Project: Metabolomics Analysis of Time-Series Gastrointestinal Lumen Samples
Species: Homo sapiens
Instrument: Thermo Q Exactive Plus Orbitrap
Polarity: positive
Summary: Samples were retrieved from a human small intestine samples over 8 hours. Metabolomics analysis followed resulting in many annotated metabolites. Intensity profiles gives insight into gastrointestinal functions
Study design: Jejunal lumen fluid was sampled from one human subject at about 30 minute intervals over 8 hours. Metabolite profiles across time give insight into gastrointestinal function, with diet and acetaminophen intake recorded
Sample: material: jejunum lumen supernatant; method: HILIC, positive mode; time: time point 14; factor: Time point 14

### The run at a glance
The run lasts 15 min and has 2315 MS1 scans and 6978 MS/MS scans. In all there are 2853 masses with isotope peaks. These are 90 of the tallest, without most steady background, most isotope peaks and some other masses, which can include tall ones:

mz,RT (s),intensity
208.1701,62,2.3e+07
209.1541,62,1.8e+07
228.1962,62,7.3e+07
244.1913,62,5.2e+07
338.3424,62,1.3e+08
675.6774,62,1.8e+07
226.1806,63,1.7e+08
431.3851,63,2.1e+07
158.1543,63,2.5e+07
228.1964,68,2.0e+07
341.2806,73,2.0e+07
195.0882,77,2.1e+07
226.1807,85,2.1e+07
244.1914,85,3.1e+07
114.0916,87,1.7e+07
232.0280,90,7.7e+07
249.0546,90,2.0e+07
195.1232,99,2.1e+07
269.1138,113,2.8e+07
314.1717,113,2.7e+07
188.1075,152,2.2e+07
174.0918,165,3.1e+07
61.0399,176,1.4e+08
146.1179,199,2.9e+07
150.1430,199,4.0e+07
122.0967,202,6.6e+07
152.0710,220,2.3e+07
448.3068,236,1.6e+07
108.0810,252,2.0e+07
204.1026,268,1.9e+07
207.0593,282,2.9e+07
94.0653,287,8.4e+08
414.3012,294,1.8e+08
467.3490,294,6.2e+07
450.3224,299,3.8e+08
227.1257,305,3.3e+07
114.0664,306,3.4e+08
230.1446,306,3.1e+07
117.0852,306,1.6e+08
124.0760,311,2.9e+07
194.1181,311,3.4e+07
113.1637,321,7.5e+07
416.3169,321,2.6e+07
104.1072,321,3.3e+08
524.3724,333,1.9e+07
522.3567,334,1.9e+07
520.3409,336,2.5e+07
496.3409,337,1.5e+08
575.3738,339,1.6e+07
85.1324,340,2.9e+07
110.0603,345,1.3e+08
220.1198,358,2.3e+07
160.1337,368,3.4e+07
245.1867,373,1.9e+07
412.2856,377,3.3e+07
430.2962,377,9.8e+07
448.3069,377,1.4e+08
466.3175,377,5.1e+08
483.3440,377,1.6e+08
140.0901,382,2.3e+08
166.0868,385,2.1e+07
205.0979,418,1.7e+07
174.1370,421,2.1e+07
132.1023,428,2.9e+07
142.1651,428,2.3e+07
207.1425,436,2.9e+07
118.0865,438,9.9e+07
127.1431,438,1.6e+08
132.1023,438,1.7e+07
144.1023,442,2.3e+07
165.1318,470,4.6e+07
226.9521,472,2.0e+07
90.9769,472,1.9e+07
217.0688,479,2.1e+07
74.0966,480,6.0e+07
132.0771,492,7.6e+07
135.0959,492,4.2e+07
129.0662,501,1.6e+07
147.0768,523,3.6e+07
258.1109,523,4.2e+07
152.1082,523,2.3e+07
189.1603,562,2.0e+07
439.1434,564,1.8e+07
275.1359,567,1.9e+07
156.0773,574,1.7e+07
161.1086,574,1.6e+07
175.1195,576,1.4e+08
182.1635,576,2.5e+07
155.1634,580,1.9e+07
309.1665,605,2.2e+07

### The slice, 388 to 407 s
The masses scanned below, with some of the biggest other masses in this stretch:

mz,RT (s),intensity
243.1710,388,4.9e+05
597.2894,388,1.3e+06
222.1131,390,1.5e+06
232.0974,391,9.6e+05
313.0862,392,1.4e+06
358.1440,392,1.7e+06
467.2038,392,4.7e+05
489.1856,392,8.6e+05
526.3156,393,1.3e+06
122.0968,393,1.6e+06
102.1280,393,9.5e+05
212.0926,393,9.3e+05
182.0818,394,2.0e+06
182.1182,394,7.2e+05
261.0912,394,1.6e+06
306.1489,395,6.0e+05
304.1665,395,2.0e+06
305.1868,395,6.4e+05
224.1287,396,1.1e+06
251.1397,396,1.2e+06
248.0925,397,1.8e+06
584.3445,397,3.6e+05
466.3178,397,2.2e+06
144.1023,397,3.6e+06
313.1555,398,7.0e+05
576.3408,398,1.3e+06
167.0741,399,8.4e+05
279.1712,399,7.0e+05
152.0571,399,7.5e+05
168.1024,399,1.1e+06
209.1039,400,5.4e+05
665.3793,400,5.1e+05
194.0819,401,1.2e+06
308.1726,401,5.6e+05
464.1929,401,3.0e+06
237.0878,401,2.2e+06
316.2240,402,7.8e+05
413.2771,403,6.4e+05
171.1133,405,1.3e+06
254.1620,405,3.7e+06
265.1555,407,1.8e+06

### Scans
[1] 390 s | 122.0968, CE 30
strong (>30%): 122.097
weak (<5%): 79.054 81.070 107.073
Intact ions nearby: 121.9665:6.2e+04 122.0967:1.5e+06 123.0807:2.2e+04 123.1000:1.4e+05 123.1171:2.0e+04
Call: Composition C8H12N+; not identified further.
Peak assignments:
- m/z 122.097 C8H12N+ (precursor)
- m/z 107.073 C7H9N+•
- m/z 81.070 C6H9+
- m/z 79.054 C6H7+

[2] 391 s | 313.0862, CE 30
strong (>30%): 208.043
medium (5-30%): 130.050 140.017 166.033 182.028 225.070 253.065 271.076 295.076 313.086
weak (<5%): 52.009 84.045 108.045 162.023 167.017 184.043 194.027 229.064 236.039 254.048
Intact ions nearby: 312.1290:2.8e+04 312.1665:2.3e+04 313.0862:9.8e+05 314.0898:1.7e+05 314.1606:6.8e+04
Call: Composition C13H17N2O5S+; not identified further. Class: Carboxylic acids and derivatives.
Peak assignments:
- m/z 313.086 C13H17N2O5S+ (precursor)
- m/z 295.076 C13H15N2O4S+
- m/z 271.076 C11H15N2O4S+
- m/z 253.065 C11H13N2O3S+
- m/z 225.070 C10H13N2O2S+
- m/z 208.043 C10H10NO2S+
- m/z 194.027 C9H8NO2S+
- m/z 184.043 C8H10NO2S+
- m/z 182.028 C8H8NO2S+
- m/z 166.033 C8H8NOS+
- m/z 162.023 C5H8NO3S+
- m/z 140.017 C6H6NOS+
- m/z 130.050 C5H8NO3+

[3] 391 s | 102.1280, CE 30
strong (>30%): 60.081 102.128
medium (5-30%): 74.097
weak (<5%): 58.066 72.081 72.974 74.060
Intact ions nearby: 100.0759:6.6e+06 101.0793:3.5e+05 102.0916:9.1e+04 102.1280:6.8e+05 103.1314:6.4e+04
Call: Composition C6H16N+; not identified further. Class: Organonitrogen compounds.
Peak assignments:
- m/z 102.128 C6H16N+ (precursor)
- m/z 74.097 C4H12N+
- m/z 72.081 C4H10N+
- m/z 60.081 C3H10N+
- m/z 58.066 C3H8N+

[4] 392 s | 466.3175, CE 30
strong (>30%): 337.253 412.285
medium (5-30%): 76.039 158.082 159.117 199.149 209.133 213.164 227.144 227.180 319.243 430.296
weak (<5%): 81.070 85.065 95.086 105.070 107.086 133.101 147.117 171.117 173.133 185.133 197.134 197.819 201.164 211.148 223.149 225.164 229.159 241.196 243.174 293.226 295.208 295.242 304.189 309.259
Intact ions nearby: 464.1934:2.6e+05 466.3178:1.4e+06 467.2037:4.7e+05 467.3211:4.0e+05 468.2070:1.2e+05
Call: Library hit: glycocholic acid; C26H43NO6; [M+H]+; CC(CCC(=O)NCC(=O)O)C1CCC2C3C(O)CC4CC(O)CCC4(C)C3CC(O)C12C. A positional isomer or stereoisomer could give the same spectrum. Class: Lipids and lipid-like molecules > Steroids and steroid derivatives.
Peak assignments:
- m/z 430.296 C26H40NO4+
- m/z 412.285 C26H38NO3+
- m/z 337.253 C24H33O+
- m/z 319.243 C24H31+
- m/z 243.174 C17H23O+
- m/z 241.196 C18H25+
- m/z 227.180 C17H23+
- m/z 227.144 C16H19O+
- m/z 225.164 C17H21+
- m/z 223.149 C17H19+
- m/z 213.164 C16H21+
- m/z 211.148 C16H19+
- m/z 209.133 C16H17+
- m/z 201.164 C15H21+
- m/z 199.149 C15H19+
- m/z 197.134 C15H17+
- m/z 185.133 C14H17+
- m/z 173.133 C13H17+
- m/z 171.117 C13H15+
- m/z 159.117 C12H15+
- m/z 158.082 C7H12NO3+ (*C(C)CCC(=O)NCC(=O)O)
- m/z 147.117 C11H15+
- m/z 133.101 C10H13+
- m/z 107.086 C8H11+
- m/z 105.070 C8H9+
- m/z 95.086 C7H11+
- m/z 85.065 C5H9O+
- m/z 81.070 C6H9+
- m/z 76.039 C2H6NO2+

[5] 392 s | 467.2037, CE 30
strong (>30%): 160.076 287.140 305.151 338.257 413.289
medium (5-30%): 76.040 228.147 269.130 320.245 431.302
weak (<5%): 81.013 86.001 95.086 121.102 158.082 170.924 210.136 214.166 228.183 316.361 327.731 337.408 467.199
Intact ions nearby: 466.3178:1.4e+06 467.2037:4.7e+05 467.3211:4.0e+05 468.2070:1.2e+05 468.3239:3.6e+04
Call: Precursor loses C6H10O5 to 305.151, C6H12O6 to 287.140. Low-mass fragments fit 76.040 C2H6NO2+.

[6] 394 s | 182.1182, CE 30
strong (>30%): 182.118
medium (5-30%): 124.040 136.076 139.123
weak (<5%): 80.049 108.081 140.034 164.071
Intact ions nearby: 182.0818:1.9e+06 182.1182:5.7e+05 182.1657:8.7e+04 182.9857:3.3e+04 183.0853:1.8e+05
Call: Likely formula C10H15NO2 ([M+H]+, ion C10H16NO2+). The spectrum may be mixed.
Peak assignments:
- m/z 182.118 C10H16NO2+ (precursor)
- m/z 136.076 C8H10NO+
- m/z 124.040 C6H6NO2+
- m/z 108.081 C7H10N+
- m/z 80.049 C5H6N+

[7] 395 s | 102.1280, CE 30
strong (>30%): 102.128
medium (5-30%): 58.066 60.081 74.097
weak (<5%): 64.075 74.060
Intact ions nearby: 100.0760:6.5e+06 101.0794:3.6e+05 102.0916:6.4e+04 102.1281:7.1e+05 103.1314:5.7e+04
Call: Composition C6H16N+; not identified further. Class: Organonitrogen compounds.
Peak assignments:
- m/z 102.128 C6H16N+ (precursor)
- m/z 74.097 C4H12N+
- m/z 60.081 C3H10N+
- m/z 58.066 C3H8N+

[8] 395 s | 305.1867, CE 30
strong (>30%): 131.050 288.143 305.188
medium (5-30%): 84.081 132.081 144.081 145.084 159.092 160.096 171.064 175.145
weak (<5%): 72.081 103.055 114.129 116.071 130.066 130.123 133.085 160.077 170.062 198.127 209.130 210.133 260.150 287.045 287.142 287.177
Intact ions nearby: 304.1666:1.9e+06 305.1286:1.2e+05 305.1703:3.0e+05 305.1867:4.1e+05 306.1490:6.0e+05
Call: Low-mass fragments fit 159.092 C10H11N2+, 144.081 C10H10N+, 132.081 C9H10N+, 84.081 C5H10N+, 72.081 C4H10N+. Commonly read as 159.092 (tryptophan immonium), 84.081 (lysine or pipecolate immonium), though other structures fit. The spectrum may be mixed.

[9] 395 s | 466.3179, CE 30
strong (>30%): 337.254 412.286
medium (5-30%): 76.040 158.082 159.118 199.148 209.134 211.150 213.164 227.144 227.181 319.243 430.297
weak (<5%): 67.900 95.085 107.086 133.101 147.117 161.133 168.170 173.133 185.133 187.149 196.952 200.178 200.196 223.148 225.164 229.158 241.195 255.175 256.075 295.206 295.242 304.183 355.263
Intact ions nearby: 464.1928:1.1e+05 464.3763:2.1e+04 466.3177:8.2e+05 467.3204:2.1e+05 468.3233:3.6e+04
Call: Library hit: glycocholic acid; C26H43NO6; [M+H]+; CC(CCC(=O)NCC(=O)O)C1CCC2C3C(O)CC4CC(O)CCC4(C)C3CC(O)C12C. Compound class: Lipids and lipid-like molecules > Steroids and steroid derivatives.
Peak assignments:
- m/z 430.297 C26H40NO4+
- m/z 412.286 C26H38NO3+
- m/z 337.254 C24H33O+
- m/z 319.243 C24H31+
- m/z 241.195 C18H25+
- m/z 227.181 C17H23+
- m/z 227.144 C16H19O+
- m/z 213.164 C16H21+
- m/z 209.134 C16H17+
- m/z 199.148 C15H19+
- m/z 159.118 C12H15+
- m/z 158.082 C7H12NO3+ (*C(C)CCC(=O)NCC(=O)O)
- m/z 76.040 C2H6NO2+

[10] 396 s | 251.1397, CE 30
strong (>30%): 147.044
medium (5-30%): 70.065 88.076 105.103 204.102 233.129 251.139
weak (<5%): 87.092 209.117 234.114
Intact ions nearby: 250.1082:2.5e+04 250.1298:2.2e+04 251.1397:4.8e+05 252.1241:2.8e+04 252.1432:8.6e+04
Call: Likely formula C13H18N2O3 ([M+H]+, ion C13H19N2O3+). Class: Cinnamic acids and derivatives.
Candidates for C13H18N2O3 [M+H]+, with the chance of each:
- 1-Coumaroyl-2-hydroxyputrescine, NCCC(O)CNC(=O)C=Cc1ccc(O)cc1, p=0.33
- not listed, p=0.67
Peak assignments:
- m/z 251.139 C13H19N2O3+ (precursor)
- m/z 233.129 C13H17N2O2+
- m/z 209.117 C12H17O3+
- m/z 204.102 C12H14NO2+
- m/z 147.044 C9H7O2+
- m/z 105.103 C4H13N2O+
- m/z 88.076 C4H10NO+
- m/z 70.065 C4H8N+

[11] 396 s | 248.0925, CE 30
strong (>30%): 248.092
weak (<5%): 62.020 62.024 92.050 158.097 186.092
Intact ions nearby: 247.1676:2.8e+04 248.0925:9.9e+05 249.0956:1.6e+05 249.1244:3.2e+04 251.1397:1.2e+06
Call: Formula only (level 4): C13H13NO4, [M+H]+.
Peak assignments:
- m/z 248.092 C13H14NO4+ (precursor)
- m/z 186.092 C12H12NO+
- m/z 158.097 C11H12N+
- m/z 92.050 C6H6N+
- m/z 62.024 CH4NO2+

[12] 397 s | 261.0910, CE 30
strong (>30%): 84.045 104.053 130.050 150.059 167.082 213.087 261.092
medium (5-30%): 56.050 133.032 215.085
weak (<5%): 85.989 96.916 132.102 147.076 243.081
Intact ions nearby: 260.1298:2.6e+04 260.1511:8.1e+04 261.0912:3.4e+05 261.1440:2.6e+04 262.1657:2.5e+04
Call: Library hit: PyroGlu-Met; C10H16N2O4S; [M+H]+; CSCCC(NC(=O)C1CCC(=O)N1)C(=O)O. Class: Organic acids and derivatives / Carboxylic acids and derivatives.
Peak assignments:
- m/z 261.092 C10H17N2O4S+ (precursor)
- m/z 243.081 C10H15N2O3S+
- m/z 215.085 C9H15N2O2S+
- m/z 213.087 C9H13N2O4+
- m/z 167.082 C8H11N2O2+
- m/z 150.059 C5H12NO2S+ (*NC(CCSC)C(=O)O)
- m/z 133.032 C5H9O2S+ (*C(CCSC)C(=O)O)
- m/z 132.102 C6H14NO2+
- m/z 130.050 C5H8NO3+
- m/z 104.053 C4H10NS+
- m/z 84.045 C4H6NO+ (*C1CCC(=O)N1)

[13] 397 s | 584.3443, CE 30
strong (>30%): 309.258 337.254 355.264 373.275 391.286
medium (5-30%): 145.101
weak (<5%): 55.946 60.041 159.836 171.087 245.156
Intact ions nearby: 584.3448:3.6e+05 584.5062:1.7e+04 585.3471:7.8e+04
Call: Likely formula C30H46O10 ([M+NH4]+, ion C30H50NO10+). Class: Steroids and steroid derivatives.
Peak assignments:
- m/z 391.286 C24H39O4+
- m/z 373.275 C24H37O3+
- m/z 355.264 C24H35O2+
- m/z 309.258 C23H33+
- m/z 145.101 C11H13+

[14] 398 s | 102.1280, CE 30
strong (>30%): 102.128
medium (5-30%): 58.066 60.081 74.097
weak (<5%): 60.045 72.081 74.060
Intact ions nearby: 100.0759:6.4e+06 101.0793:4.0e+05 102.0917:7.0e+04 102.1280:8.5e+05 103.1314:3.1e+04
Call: Composition C6H16N+; not identified further. Class: Organonitrogen compounds.
Peak assignments:
- m/z 102.128 C6H16N+ (precursor)
- m/z 74.097 C4H12N+
- m/z 72.081 C4H10N+
- m/z 60.081 C3H10N+
- m/z 58.066 C3H8N+

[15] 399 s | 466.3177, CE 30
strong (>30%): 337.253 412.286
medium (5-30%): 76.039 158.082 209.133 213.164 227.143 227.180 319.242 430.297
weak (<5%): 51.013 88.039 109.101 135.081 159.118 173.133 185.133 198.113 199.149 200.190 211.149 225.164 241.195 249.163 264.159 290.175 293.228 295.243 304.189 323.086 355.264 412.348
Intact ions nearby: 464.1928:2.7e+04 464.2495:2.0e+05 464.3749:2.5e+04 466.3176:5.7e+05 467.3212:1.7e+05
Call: Putatively glycocholic acid (C26H43NO6, [M+H]+): CC(CCC(=O)NCC(=O)O)C1CCC2C3C(O)CC4CC(O)CCC4(C)C3CC(O)C12C. Compound class: Lipids and lipid-like molecules / Steroids and steroid derivatives.
Peak assignments:
- m/z 430.297 C26H40NO4+
- m/z 412.286 C26H38NO3+
- m/z 337.253 C24H33O+
- m/z 319.242 C24H31+
- m/z 241.195 C18H25+
- m/z 227.180 C17H23+
- m/z 227.143 C16H19O+
- m/z 213.164 C16H21+
- m/z 209.133 C16H17+
- m/z 199.149 C15H19+
- m/z 159.118 C12H15+
- m/z 158.082 C7H12NO3+ (*C(C)CCC(=O)NCC(=O)O)
- m/z 76.039 C2H6NO2+

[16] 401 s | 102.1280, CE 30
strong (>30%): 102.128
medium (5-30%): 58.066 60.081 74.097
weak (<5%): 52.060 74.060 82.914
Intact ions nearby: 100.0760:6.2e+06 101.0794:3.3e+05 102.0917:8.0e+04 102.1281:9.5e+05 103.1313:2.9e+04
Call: Composition C6H16N+; not identified further. Class: Organonitrogen compounds.
Peak assignments:
- m/z 102.128 C6H16N+ (precursor)
- m/z 74.097 C4H12N+
- m/z 60.081 C3H10N+
- m/z 58.066 C3H8N+

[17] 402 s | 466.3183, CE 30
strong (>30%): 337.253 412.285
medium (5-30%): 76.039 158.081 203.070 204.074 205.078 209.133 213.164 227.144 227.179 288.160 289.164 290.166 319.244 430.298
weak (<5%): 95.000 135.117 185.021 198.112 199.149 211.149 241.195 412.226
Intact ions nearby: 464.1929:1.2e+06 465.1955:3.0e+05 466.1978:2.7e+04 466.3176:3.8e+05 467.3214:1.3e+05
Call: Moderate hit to glycocholic acid, CC(CCC(=O)NCC(=O)O)C1CCC2C3C(O)CC4CC(O)CCC4(C)C3CC(O)C12C; C26H43NO6 as [M+H]+. The formula is firmer than the structure. Belongs to Steroids and steroid derivatives.
Peak assignments:
- m/z 430.298 C26H40NO4+
- m/z 412.285 C26H38NO3+
- m/z 337.253 C24H33O+
- m/z 319.244 C24H31+
- m/z 241.195 C18H25+
- m/z 227.179 C17H23+
- m/z 227.144 C16H19O+
- m/z 213.164 C16H21+
- m/z 209.133 C16H17+
- m/z 199.149 C15H19+
- m/z 158.081 C7H12NO3+
- m/z 76.039 C2H6NO2+

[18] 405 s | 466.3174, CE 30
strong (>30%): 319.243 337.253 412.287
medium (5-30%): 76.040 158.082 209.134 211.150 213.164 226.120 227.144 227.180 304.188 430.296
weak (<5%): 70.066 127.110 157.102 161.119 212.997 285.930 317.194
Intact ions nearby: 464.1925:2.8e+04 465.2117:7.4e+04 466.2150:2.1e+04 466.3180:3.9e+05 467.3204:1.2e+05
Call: [M+H]+ of glycocholic acid (C26H43NO6); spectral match. CC(CCC(=O)NCC(=O)O)C1CCC2C3C(O)CC4CC(O)CCC4(C)C3CC(O)C12C. Compound class: Lipids and lipid-like molecules / Steroids and steroid derivatives.
Peak assignments:
- m/z 430.296 C26H40NO4+
- m/z 412.287 C26H38NO3+
- m/z 337.253 C24H33O+
- m/z 319.243 C24H31+
- m/z 227.180 C17H23+
- m/z 227.144 C16H19O+
- m/z 213.164 C16H21+
- m/z 158.082 C7H12NO3+ (*C(C)CCC(=O)NCC(=O)O)
- m/z 76.040 C2H6NO2+

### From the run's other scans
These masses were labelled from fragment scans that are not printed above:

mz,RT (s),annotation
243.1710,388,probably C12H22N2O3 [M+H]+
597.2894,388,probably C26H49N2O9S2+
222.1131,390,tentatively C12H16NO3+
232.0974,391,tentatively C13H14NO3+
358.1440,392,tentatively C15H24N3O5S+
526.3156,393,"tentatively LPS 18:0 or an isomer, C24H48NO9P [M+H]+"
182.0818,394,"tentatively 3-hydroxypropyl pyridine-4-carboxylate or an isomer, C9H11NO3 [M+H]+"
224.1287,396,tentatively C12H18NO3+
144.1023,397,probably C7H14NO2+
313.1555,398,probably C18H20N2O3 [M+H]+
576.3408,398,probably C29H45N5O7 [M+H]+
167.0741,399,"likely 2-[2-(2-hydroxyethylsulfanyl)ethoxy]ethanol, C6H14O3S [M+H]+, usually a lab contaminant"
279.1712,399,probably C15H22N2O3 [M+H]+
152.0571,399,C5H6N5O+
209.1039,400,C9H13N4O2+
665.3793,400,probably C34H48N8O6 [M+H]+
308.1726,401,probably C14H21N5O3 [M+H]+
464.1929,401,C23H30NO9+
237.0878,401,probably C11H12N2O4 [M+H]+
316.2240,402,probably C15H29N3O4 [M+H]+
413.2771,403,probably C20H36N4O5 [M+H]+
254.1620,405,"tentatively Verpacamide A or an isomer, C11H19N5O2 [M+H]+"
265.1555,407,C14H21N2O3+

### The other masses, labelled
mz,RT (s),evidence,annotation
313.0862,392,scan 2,C13H17N2O5S+
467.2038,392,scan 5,unassigned
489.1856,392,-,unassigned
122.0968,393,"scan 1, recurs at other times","C8H12N+ (perhaps background, or a peak's tail)"
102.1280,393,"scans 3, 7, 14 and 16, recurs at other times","C6H16N+ (perhaps background, or a peak's tail)"
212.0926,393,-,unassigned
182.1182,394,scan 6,probably C10H15NO2 [M+H]+ (the spectrum may be mixed)
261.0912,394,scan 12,"putatively PyroGlu-Met, C10H16N2O4S [M+H]+"
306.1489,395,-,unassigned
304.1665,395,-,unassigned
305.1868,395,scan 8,unassigned
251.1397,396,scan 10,probably C13H18N2O3 [M+H]+
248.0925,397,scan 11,probably C13H13NO4 [M+H]+
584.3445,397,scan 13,probably C30H46O10 [M+NH4]+
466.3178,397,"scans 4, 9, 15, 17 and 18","putatively glycocholic acid, C26H43NO6 [M+H]+"
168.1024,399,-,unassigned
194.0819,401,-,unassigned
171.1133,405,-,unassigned